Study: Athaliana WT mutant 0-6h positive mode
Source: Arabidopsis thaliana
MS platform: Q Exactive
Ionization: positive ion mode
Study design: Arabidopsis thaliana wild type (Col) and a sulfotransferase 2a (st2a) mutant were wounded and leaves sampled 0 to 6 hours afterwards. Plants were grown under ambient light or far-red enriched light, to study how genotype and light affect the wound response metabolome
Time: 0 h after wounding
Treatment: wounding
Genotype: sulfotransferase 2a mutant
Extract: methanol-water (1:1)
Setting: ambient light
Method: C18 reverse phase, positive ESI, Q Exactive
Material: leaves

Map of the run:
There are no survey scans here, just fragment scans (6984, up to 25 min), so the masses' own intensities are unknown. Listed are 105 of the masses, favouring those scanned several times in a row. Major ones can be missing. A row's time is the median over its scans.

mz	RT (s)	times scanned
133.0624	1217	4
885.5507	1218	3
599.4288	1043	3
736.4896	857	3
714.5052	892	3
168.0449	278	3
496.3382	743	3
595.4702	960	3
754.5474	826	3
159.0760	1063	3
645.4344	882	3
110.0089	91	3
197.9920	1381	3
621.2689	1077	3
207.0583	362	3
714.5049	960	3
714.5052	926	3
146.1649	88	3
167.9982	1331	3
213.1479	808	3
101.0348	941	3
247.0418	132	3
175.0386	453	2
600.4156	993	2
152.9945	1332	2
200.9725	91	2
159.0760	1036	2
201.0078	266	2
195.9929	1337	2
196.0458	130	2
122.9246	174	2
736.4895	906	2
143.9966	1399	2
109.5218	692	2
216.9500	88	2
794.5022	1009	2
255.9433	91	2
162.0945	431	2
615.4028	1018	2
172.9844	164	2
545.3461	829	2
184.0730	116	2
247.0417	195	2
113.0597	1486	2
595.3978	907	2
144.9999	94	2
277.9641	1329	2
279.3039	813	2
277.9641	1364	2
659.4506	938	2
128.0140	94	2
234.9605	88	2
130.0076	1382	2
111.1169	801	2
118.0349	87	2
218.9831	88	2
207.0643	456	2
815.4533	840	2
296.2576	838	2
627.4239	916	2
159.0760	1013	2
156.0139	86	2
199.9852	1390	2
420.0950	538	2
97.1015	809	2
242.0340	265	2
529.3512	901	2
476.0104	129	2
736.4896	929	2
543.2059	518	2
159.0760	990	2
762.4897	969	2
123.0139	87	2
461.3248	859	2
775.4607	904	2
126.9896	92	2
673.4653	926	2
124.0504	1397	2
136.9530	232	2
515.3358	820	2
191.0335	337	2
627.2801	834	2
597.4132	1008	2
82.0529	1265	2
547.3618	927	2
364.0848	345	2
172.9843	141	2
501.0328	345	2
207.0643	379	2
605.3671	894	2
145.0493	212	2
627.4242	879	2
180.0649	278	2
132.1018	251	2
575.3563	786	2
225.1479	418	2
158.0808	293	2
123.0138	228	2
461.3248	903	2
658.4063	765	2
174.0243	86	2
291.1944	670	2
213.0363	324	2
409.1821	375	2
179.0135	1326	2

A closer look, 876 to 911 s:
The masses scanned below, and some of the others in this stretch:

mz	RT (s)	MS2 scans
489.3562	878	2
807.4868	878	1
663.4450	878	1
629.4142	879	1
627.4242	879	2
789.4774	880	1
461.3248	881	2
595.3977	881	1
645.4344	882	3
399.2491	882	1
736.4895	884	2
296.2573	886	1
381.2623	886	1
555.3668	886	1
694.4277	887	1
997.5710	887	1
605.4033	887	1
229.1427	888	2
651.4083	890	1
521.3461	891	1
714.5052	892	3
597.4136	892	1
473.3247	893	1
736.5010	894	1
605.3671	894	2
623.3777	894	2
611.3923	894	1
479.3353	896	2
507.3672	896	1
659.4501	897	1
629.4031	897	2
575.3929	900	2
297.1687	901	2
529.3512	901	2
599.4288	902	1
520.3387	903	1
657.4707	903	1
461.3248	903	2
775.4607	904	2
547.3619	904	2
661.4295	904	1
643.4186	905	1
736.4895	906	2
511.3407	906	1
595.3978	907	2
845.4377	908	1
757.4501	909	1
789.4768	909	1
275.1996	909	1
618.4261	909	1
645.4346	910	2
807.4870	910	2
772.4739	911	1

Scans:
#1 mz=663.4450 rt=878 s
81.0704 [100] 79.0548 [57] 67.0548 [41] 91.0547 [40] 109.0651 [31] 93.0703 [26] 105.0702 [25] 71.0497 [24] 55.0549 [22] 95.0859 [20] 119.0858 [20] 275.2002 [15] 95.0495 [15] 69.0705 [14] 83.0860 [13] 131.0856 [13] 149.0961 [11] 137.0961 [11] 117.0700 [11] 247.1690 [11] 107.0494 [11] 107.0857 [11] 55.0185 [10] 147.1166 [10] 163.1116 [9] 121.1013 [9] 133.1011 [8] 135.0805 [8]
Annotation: Tentative composition C38H63O9+.
Peaks:
55.0185 C3H3O+
55.0549 C4H7+
67.0548 C5H7+
69.0705 C5H9+
71.0497 C4H7O+
79.0548 C6H7+
81.0704 C6H9+
83.0860 C6H11+
91.0547 C7H7+
93.0703 C7H9+
95.0495 C6H7O+
95.0859 C7H11+
105.0702 C8H9+
107.0494 C7H7O+
107.0857 C8H11+
109.0651 C7H9O+
117.0700 C9H9+
119.0858 C9H11+
121.1013 C9H13+
131.0856 C10H11+
133.1011 C10H13+
135.0805 C9H11O+
137.0961 C9H13O+
147.1166 C11H15+
149.0961 C10H13O+
163.1116 C11H15O+
247.1690 C16H23O2+
275.2002 C18H27O2+

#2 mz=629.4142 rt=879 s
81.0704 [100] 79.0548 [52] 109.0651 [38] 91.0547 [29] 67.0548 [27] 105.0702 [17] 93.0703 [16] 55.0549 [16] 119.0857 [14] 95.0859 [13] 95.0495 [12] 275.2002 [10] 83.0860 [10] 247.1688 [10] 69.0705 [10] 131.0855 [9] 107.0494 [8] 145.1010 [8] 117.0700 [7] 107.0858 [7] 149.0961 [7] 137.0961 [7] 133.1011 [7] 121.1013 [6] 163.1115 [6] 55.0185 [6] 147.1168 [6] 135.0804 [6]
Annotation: Fragments with one fitting formula: 147.1168 C11H15+, 145.1010 C11H13+, 133.1011 C10H13+, 131.0855 C10H11+, 121.1013 C9H13+, 119.0857 C9H11+, 117.0700 C9H9+, 109.0651 C7H9O+, 107.0858 C8H11+, 107.0494 C7H7O+, 105.0702 C8H9+, 95.0859 C7H11+, 95.0495 C6H7O+, 93.0703 C7H9+, 91.0547 C7H7+, 83.0860 C6H11+, 81.0704 C6H9+, 79.0548 C6H7+, 69.0705 C5H9+, 67.0548 C5H7+, 55.0549 C4H7+, 55.0185 C3H3O+. Candidate ion formulas, none certain: C36H57N2O7+, score 0.38. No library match.

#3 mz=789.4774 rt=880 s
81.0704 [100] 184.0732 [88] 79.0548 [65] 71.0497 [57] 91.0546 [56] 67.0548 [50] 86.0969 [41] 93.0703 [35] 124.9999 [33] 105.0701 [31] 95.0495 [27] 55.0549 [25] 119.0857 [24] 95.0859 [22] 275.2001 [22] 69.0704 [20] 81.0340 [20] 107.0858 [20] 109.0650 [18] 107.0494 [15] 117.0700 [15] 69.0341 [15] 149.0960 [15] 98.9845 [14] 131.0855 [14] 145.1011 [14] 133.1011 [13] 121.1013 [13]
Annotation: Fragments with one fitting formula: 145.1011 C11H13+, 133.1011 C10H13+, 131.0855 C10H11+, 121.1013 C9H13+, 119.0857 C9H11+, 117.0700 C9H9+, 109.0650 C7H9O+, 107.0858 C8H11+, 107.0494 C7H7O+, 105.0701 C8H9+, 95.0859 C7H11+, 95.0495 C6H7O+, 93.0703 C7H9+, 91.0546 C7H7+, 86.0969 C5H12N+, 81.0704 C6H9+, 81.0340 C5H5O+, 79.0548 C6H7+, 71.0497 C4H7O+, 69.0704 C5H9+, 69.0341 C4H5O+, 67.0548 C5H7+, 55.0549 C4H7+. Formula: undetermined. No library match.

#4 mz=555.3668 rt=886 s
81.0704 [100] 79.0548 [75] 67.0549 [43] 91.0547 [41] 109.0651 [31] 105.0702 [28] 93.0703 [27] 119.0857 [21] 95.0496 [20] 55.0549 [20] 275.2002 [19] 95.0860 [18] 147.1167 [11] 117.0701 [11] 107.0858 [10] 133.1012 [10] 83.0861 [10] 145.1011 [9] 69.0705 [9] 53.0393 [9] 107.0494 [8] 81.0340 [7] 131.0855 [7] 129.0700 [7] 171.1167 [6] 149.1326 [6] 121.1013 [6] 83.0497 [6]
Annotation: Composition C34H51O6+; not identified further.
Peaks:
53.0393 C4H5+
55.0549 C4H7+
67.0549 C5H7+
69.0705 C5H9+
79.0548 C6H7+
81.0340 C5H5O+
81.0704 C6H9+
83.0497 C5H7O+
83.0861 C6H11+
91.0547 C7H7+
93.0703 C7H9+
95.0496 C6H7O+
95.0860 C7H11+
105.0702 C8H9+
107.0494 C7H7O+
107.0858 C8H11+
109.0651 C7H9O+
117.0701 C9H9+
119.0857 C9H11+
121.1013 C9H13+
129.0700 C10H9+
131.0855 C10H11+
133.1012 C10H13+
145.1011 C11H13+
147.1167 C11H15+
149.1326 C11H17+
171.1167 C13H15+
275.2002 C18H27O2+

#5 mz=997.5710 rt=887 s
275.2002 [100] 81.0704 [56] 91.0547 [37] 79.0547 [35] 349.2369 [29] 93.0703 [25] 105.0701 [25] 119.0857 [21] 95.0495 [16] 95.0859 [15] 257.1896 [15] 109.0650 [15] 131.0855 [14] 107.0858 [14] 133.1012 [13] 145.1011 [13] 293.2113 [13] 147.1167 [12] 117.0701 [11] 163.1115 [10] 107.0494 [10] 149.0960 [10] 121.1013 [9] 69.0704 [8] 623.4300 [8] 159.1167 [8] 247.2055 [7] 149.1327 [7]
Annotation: Tentative composition C52H85O18+.
Peaks:
69.0704 C5H9+
79.0547 C6H7+
81.0704 C6H9+
91.0547 C7H7+
93.0703 C7H9+
95.0495 C6H7O+
95.0859 C7H11+
105.0701 C8H9+
107.0494 C7H7O+
107.0858 C8H11+
109.0650 C7H9O+
117.0701 C9H9+
119.0857 C9H11+
121.1013 C9H13+
131.0855 C10H11+
133.1012 C10H13+
145.1011 C11H13+
147.1167 C11H15+
149.0960 C10H13O+
149.1327 C11H17+
159.1167 C12H15+
163.1115 C11H15O+
247.2055 C17H27O+
257.1896 C18H25O+
275.2002 C18H27O2+
293.2113 C18H29O3+
349.2369 C21H33O4+
623.4300 C39H59O6+

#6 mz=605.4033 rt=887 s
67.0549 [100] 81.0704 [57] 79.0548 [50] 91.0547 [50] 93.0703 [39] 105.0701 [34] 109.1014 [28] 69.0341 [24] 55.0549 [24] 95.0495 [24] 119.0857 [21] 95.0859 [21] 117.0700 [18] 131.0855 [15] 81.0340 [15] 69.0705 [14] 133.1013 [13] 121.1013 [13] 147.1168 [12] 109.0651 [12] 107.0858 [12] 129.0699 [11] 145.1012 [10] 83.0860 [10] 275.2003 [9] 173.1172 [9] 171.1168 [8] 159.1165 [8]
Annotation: Tentative composition C35H57O8+.
Peaks:
55.0549 C4H7+
67.0549 C5H7+
69.0341 C4H5O+
69.0705 C5H9+
79.0548 C6H7+
81.0340 C5H5O+
81.0704 C6H9+
83.0860 C6H11+
91.0547 C7H7+
93.0703 C7H9+
95.0495 C6H7O+
95.0859 C7H11+
105.0701 C8H9+
107.0858 C8H11+
109.0651 C7H9O+
109.1014 C8H13+
117.0700 C9H9+
119.0857 C9H11+
121.1013 C9H13+
129.0699 C10H9+
131.0855 C10H11+
133.1013 C10H13+
145.1012 C11H13+
147.1168 C11H15+
159.1165 C12H15+
171.1168 C13H15+
173.1172 C9H17O3+
275.2003 C18H27O2+

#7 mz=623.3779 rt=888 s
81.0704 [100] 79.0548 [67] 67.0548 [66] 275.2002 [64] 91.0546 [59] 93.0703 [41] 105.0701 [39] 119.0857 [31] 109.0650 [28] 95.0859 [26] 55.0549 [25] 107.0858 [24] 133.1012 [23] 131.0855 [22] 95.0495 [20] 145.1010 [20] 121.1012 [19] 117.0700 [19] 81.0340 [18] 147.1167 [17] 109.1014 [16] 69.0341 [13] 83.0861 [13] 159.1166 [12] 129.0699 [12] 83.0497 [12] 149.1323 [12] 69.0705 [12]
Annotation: Tentative composition C34H55O10+.
Peaks:
55.0549 C4H7+
67.0548 C5H7+
69.0341 C4H5O+
69.0705 C5H9+
79.0548 C6H7+
81.0340 C5H5O+
81.0704 C6H9+
83.0497 C5H7O+
83.0861 C6H11+
91.0546 C7H7+
93.0703 C7H9+
95.0495 C6H7O+
95.0859 C7H11+
105.0701 C8H9+
107.0858 C8H11+
109.0650 C7H9O+
109.1014 C8H13+
117.0700 C9H9+
119.0857 C9H11+
121.1012 C9H13+
129.0699 C10H9+
131.0855 C10H11+
133.1012 C10H13+
145.1010 C11H13+
147.1167 C11H15+
149.1323 C11H17+
159.1166 C12H15+
275.2002 C18H27O2+

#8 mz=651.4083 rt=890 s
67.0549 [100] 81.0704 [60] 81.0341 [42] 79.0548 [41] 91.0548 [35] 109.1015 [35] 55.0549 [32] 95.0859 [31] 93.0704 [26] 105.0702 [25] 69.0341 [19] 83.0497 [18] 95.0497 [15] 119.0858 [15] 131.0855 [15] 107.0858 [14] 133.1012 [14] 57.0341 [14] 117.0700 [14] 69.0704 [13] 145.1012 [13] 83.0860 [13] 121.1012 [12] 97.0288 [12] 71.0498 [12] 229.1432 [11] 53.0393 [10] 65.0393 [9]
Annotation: Composition C36H59O10+; not identified further.
Peaks:
53.0393 C4H5+
55.0549 C4H7+
57.0341 C3H5O+
65.0393 C5H5+
67.0549 C5H7+
69.0341 C4H5O+
69.0704 C5H9+
71.0498 C4H7O+
79.0548 C6H7+
81.0341 C5H5O+
81.0704 C6H9+
83.0497 C5H7O+
83.0860 C6H11+
91.0548 C7H7+
93.0704 C7H9+
95.0497 C6H7O+
95.0859 C7H11+
97.0288 C5H5O2+
105.0702 C8H9+
107.0858 C8H11+
109.1015 C8H13+
117.0700 C9H9+
119.0858 C9H11+
121.1012 C9H13+
131.0855 C10H11+
133.1012 C10H13+
145.1012 C11H13+
229.1432 C12H21O4+

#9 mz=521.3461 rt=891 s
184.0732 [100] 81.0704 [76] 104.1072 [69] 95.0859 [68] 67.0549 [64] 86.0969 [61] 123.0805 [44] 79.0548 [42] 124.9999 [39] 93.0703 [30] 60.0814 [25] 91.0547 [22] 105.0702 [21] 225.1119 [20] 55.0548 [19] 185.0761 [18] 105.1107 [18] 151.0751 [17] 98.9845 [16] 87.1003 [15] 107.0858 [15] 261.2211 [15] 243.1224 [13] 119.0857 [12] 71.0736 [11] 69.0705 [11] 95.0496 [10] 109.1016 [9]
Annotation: Fragments with one fitting formula: 119.0857 C9H11+, 109.1016 C8H13+, 107.0858 C8H11+, 105.0702 C8H9+, 104.1072 C5H14NO+, 95.0859 C7H11+, 95.0496 C6H7O+, 93.0703 C7H9+, 91.0547 C7H7+, 86.0969 C5H12N+, 81.0704 C6H9+, 79.0548 C6H7+, 69.0705 C5H9+, 67.0549 C5H7+, 60.0814 C3H10N+, 55.0548 C4H7+. Formula: undetermined. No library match.

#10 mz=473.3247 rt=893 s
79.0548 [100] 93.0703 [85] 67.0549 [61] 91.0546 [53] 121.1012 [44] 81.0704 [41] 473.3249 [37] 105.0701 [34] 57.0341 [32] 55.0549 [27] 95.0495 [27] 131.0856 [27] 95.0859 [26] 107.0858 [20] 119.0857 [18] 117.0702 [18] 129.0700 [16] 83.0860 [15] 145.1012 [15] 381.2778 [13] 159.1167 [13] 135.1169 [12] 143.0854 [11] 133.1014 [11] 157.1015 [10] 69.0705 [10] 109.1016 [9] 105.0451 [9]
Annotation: Composition C29H45O5+; not identified further.
Peaks:
55.0549 C4H7+
57.0341 C3H5O+
67.0549 C5H7+
69.0705 C5H9+
79.0548 C6H7+
81.0704 C6H9+
83.0860 C6H11+
91.0546 C7H7+
93.0703 C7H9+
95.0495 C6H7O+
95.0859 C7H11+
105.0701 C8H9+
107.0858 C8H11+
109.1016 C8H13+
117.0702 C9H9+
119.0857 C9H11+
121.1012 C9H13+
129.0700 C10H9+
131.0856 C10H11+
133.1014 C10H13+
135.1169 C10H15+
143.0854 C11H11+
145.1012 C11H13+
157.1015 C12H13+
159.1167 C12H15+
473.3249 C29H45O5+ precursor

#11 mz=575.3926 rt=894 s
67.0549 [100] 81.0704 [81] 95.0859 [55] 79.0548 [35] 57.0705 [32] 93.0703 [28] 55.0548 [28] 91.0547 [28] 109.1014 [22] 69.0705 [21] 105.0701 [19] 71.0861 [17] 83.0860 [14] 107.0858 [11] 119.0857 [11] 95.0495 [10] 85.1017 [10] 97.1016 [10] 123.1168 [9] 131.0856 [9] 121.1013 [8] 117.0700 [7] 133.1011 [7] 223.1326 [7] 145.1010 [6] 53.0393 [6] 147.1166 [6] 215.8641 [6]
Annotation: Composition C34H55O7+; not identified further.
Peaks:
53.0393 C4H5+
55.0548 C4H7+
57.0705 C4H9+
67.0549 C5H7+
69.0705 C5H9+
71.0861 C5H11+
79.0548 C6H7+
81.0704 C6H9+
83.0860 C6H11+
85.1017 C6H13+
91.0547 C7H7+
93.0703 C7H9+
95.0495 C6H7O+
95.0859 C7H11+
97.1016 C7H13+
105.0701 C8H9+
107.0858 C8H11+
109.1014 C8H13+
117.0700 C9H9+
119.0857 C9H11+
121.1013 C9H13+
123.1168 C9H15+
131.0856 C10H11+
133.1011 C10H13+
145.1010 C11H13+
147.1166 C11H15+
223.1326 C13H19O3+

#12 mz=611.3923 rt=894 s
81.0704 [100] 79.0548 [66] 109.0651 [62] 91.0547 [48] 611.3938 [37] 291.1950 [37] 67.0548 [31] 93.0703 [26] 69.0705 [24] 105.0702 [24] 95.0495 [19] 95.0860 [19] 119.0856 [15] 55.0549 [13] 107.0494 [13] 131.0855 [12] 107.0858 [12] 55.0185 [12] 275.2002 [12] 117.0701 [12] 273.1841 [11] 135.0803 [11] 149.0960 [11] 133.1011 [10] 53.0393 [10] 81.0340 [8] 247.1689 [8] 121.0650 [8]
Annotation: Tentative composition C37H55O7+.
Peaks:
53.0393 C4H5+
55.0185 C3H3O+
55.0549 C4H7+
67.0548 C5H7+
69.0705 C5H9+
79.0548 C6H7+
81.0340 C5H5O+
81.0704 C6H9+
91.0547 C7H7+
93.0703 C7H9+
95.0495 C6H7O+
95.0860 C7H11+
105.0702 C8H9+
107.0494 C7H7O+
107.0858 C8H11+
109.0651 C7H9O+
117.0701 C9H9+
119.0856 C9H11+
121.0650 C8H9O+
131.0855 C10H11+
133.1011 C10H13+
135.0803 C9H11O+
149.0960 C10H13O+
247.1689 C16H23O2+
275.2002 C18H27O2+
291.1950 C18H27O3+
611.3938 C37H55O7+ precursor

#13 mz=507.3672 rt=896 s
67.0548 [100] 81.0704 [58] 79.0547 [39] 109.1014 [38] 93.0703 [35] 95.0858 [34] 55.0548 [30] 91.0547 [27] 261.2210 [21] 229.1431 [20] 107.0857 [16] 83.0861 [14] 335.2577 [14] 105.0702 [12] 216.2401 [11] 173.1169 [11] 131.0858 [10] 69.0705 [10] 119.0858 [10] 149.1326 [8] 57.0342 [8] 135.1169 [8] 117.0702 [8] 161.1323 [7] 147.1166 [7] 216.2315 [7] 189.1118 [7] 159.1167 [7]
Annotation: Composition C30H51O6+; not identified further.
Peaks:
55.0548 C4H7+
57.0342 C3H5O+
67.0548 C5H7+
69.0705 C5H9+
79.0547 C6H7+
81.0704 C6H9+
83.0861 C6H11+
91.0547 C7H7+
93.0703 C7H9+
95.0858 C7H11+
105.0702 C8H9+
107.0857 C8H11+
109.1014 C8H13+
117.0702 C9H9+
119.0858 C9H11+
131.0858 C10H11+
135.1169 C10H15+
147.1166 C11H15+
149.1326 C11H17+
159.1167 C12H15+
161.1323 C12H17+
173.1169 C9H17O3+
189.1118 C9H17O4+
229.1431 C12H21O4+
261.2210 C18H29O+
335.2577 C21H35O3+

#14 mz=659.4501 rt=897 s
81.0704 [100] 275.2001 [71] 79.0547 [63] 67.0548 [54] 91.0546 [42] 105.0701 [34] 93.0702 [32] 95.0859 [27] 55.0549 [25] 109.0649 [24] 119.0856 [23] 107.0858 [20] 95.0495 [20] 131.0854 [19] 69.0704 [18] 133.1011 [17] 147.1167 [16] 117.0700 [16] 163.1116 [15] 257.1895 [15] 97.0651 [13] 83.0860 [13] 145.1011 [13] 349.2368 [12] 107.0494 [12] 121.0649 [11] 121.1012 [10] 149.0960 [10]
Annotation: Tentative composition C39H63O8+.
Peaks:
55.0549 C4H7+
67.0548 C5H7+
69.0704 C5H9+
79.0547 C6H7+
81.0704 C6H9+
83.0860 C6H11+
91.0546 C7H7+
93.0702 C7H9+
95.0495 C6H7O+
95.0859 C7H11+
97.0651 C6H9O+
105.0701 C8H9+
107.0494 C7H7O+
107.0858 C8H11+
109.0649 C7H9O+
117.0700 C9H9+
119.0856 C9H11+
121.0649 C8H9O+
121.1012 C9H13+
131.0854 C10H11+
133.1011 C10H13+
145.1011 C11H13+
147.1167 C11H15+
149.0960 C10H13O+
163.1116 C11H15O+
257.1895 C18H25O+
275.2001 C18H27O2+
349.2368 C21H33O4+

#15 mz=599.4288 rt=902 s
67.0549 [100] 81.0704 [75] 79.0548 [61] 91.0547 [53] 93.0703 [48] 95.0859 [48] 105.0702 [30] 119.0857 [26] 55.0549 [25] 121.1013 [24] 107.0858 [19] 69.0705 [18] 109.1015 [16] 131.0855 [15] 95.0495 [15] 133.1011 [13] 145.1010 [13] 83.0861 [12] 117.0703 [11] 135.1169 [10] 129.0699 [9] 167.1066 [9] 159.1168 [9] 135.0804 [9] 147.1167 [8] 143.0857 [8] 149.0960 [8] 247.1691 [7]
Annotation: Composition C37H59O6+; not identified further. Another ion of the same compound would help confirm this.
Peaks:
55.0549 C4H7+
67.0549 C5H7+
69.0705 C5H9+
79.0548 C6H7+
81.0704 C6H9+
83.0861 C6H11+
91.0547 C7H7+
93.0703 C7H9+
95.0495 C6H7O+
95.0859 C7H11+
105.0702 C8H9+
107.0858 C8H11+
109.1015 C8H13+
117.0703 C9H9+
119.0857 C9H11+
121.1013 C9H13+
129.0699 C10H9+
131.0855 C10H11+
133.1011 C10H13+
135.0804 C9H11O+
135.1169 C10H15+
143.0857 C11H11+
145.1010 C11H13+
147.1167 C11H15+
149.0960 C10H13O+
159.1168 C12H15+
167.1066 C10H15O2+
247.1691 C16H23O2+

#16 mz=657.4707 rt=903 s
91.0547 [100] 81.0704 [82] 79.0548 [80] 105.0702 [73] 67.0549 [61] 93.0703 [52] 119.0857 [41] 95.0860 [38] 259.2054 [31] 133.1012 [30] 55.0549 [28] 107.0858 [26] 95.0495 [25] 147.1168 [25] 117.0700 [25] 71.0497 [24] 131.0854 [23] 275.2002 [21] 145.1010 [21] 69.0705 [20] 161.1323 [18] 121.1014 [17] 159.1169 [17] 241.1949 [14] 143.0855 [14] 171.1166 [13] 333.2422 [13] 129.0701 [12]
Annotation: Candidate ion formulas, none certain: C40H65O7+, score 0.82. Top candidate: [M+H]+ of C40H64O7. If C40H65O7+: assigned ions: 333.2422 C21H33O3+, 275.2002 C18H27O2+, 259.2054 C18H27O+, 241.1949 C18H25+, 171.1166 C13H15+, 161.1323 C12H17+, 159.1169 C12H15+, 147.1168 C11H15+, 145.1010 C11H13+, 143.0855 C11H11+, 133.1012 C10H13+, 131.0854 C10H11+, 129.0701 C10H9+, 121.1014 C9H13+, 119.0857 C9H11+, 117.0700 C9H9+, 107.0858 C8H11+, 105.0702 C8H9+, 95.0860 C7H11+, 95.0495 C6H7O+, 93.0703 C7H9+, 91.0547 C7H7+, 81.0704 C6H9+, 79.0548 C6H7+, 71.0497 C4H7O+, 69.0705 C5H9+, 67.0549 C5H7+, 55.0549 C4H7+. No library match.

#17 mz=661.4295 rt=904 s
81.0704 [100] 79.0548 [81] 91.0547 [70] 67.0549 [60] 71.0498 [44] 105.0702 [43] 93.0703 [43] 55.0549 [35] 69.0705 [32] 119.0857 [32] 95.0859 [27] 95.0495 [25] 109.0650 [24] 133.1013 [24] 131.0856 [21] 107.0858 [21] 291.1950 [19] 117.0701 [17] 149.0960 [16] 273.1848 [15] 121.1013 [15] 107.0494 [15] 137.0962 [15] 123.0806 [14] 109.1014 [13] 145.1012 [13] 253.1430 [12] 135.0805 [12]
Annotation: Tentative composition C38H61O9+. Another ion of the same compound would help confirm this.
Peaks:
55.0549 C4H7+
67.0549 C5H7+
69.0705 C5H9+
71.0498 C4H7O+
79.0548 C6H7+
81.0704 C6H9+
91.0547 C7H7+
93.0703 C7H9+
95.0495 C6H7O+
95.0859 C7H11+
105.0702 C8H9+
107.0494 C7H7O+
107.0858 C8H11+
109.0650 C7H9O+
109.1014 C8H13+
117.0701 C9H9+
119.0857 C9H11+
121.1013 C9H13+
123.0806 C8H11O+
131.0856 C10H11+
133.1013 C10H13+
135.0805 C9H11O+
137.0962 C9H13O+
145.1012 C11H13+
149.0960 C10H13O+
253.1430 C14H21O4+
273.1848 C18H25O2+
291.1950 C18H27O3+

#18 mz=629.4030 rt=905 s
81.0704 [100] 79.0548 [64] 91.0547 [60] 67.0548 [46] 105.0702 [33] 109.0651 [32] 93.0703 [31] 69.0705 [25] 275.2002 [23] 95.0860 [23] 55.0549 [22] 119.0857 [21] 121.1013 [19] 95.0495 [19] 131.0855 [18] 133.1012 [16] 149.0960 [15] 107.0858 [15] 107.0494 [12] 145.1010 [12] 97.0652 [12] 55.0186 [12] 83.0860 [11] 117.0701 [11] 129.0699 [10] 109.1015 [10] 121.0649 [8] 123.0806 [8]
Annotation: C37H57O8+; most likely C37H56O8 as [M+H]+. No structure assigned.
Peaks:
55.0186 C3H3O+
55.0549 C4H7+
67.0548 C5H7+
69.0705 C5H9+
79.0548 C6H7+
81.0704 C6H9+
83.0860 C6H11+
91.0547 C7H7+
93.0703 C7H9+
95.0495 C6H7O+
95.0860 C7H11+
97.0652 C6H9O+
105.0702 C8H9+
107.0494 C7H7O+
107.0858 C8H11+
109.0651 C7H9O+
109.1015 C8H13+
117.0701 C9H9+
119.0857 C9H11+
121.0649 C8H9O+
121.1013 C9H13+
123.0806 C8H11O+
129.0699 C10H9+
131.0855 C10H11+
133.1012 C10H13+
145.1010 C11H13+
149.0960 C10H13O+
275.2002 C18H27O2+

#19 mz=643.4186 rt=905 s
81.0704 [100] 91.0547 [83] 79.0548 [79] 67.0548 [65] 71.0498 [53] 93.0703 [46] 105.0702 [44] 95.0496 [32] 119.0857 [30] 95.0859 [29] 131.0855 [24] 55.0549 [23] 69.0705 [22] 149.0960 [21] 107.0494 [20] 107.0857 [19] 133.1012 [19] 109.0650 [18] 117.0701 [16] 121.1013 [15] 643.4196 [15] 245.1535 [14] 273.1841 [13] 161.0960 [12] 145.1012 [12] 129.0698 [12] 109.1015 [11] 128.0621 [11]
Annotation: Composition C38H59O8+; not identified further.
Peaks:
55.0549 C4H7+
67.0548 C5H7+
69.0705 C5H9+
71.0498 C4H7O+
79.0548 C6H7+
81.0704 C6H9+
91.0547 C7H7+
93.0703 C7H9+
95.0496 C6H7O+
95.0859 C7H11+
105.0702 C8H9+
107.0494 C7H7O+
107.0857 C8H11+
109.0650 C7H9O+
109.1015 C8H13+
117.0701 C9H9+
119.0857 C9H11+
121.1013 C9H13+
128.0621 C10H8+•
129.0698 C10H9+
131.0855 C10H11+
133.1012 C10H13+
145.1012 C11H13+
149.0960 C10H13O+
161.0960 C11H13O+
245.1535 C16H21O2+
643.4196 C38H59O8+ precursor

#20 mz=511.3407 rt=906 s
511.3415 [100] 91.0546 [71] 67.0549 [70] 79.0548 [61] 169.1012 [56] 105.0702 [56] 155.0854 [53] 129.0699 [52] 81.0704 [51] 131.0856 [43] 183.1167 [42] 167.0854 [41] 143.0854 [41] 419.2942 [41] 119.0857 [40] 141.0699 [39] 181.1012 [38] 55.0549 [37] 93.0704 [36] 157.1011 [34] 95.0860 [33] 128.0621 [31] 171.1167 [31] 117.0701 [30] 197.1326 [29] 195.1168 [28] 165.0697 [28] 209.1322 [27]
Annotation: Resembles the [M+H]+ spectrum of 3-O-Acetyl-16alpha-hydroxytrametenolic acid (CC(=O)OC1CCC2(C)C3=C(CCC2C1(C)C)C1(C)CC(O)C(C(CCC=C(C)C)C(=O)O)C1(C)CC3, m/z 515.3731); the precursor differs by -H4. Ion C32H47O5+, neutral C32H46O5. The link is tentative.
Peaks:
55.0549 C4H7+
67.0549 C5H7+
79.0548 C6H7+
81.0704 C6H9+
91.0546 C7H7+
93.0704 C7H9+
95.0860 C7H11+
105.0702 C8H9+
117.0701 C9H9+
119.0857 C9H11+
129.0699 C10H9+
131.0856 C10H11+
141.0699 C11H9+
143.0854 C11H11+
155.0854 C12H11+
157.1011 C12H13+
165.0697 C13H9+
167.0854 C13H11+
169.1012 C13H13+
171.1167 C13H15+
181.1012 C14H13+
183.1167 C14H15+
195.1168 C15H15+
197.1326 C15H17+
209.1322 C16H17+
511.3415 C32H47O5+ precursor

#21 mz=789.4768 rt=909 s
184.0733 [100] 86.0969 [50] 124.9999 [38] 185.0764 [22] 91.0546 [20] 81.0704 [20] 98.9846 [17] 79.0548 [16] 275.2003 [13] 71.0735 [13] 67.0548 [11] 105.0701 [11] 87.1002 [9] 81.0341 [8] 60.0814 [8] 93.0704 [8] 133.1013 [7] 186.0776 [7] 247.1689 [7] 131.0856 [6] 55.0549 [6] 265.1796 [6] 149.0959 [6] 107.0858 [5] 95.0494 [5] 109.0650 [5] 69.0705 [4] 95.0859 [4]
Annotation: Fragments with one fitting formula: 133.1013 C10H13+, 131.0856 C10H11+, 107.0858 C8H11+, 105.0701 C8H9+, 95.0494 C6H7O+, 93.0704 C7H9+, 91.0546 C7H7+, 86.0969 C5H12N+, 81.0704 C6H9+, 81.0341 C5H5O+, 79.0548 C6H7+, 67.0548 C5H7+, 60.0814 C3H10N+, 55.0549 C4H7+. Formula: undetermined. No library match.

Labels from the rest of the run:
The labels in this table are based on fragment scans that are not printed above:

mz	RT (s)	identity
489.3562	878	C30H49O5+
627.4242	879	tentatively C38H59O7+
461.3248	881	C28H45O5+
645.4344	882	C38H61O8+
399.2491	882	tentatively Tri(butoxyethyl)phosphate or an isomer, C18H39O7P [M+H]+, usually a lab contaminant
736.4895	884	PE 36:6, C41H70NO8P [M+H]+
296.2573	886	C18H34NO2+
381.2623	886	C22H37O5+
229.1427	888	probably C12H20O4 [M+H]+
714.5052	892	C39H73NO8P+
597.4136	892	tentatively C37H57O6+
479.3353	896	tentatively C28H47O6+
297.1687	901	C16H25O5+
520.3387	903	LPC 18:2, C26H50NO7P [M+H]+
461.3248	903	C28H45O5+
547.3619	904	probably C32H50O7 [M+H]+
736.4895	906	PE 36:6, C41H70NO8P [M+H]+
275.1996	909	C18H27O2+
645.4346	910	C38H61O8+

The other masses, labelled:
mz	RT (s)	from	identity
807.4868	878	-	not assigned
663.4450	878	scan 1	tentatively C38H63O9+
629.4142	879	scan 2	not assigned
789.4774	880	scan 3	not assigned
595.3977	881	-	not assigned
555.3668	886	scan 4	C34H51O6+
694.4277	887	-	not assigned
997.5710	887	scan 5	tentatively C52H85O18+
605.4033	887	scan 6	tentatively C35H57O8+
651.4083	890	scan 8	C36H59O10+
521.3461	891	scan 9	not assigned
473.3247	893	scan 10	C29H45O5+
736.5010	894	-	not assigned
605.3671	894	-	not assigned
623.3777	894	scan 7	tentatively C34H55O10+
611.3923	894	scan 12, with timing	probably [M+H-H2O]+ of the molecule that gives 629.4031 (C37H56O8)
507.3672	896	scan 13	C30H51O6+
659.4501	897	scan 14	tentatively C39H63O8+
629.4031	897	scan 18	probably C37H56O8 [M+H]+
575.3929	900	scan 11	C34H55O7+
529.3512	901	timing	probably [M+H-H2O]+ of the molecule that gives 547.3619 (C32H50O7)
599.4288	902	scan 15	probably C37H59O6+
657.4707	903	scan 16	not assigned
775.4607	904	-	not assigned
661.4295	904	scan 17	tentatively C38H61O9+
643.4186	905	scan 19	C38H59O8+
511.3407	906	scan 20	probably C32H46O5 [M+H]+
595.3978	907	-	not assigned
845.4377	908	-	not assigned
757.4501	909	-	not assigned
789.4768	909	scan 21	not assigned
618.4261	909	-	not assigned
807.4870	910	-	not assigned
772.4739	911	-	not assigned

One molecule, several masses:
- At 897 s, 2 masses probably come from one molecule, C37H56O8: 629.4031 [M+H]+ and 611.3923 [M+H-H2O]+.
- At 904 s, 2 masses probably come from one molecule, C32H50O7: 547.3619 [M+H]+ and 529.3512 [M+H-H2O]+.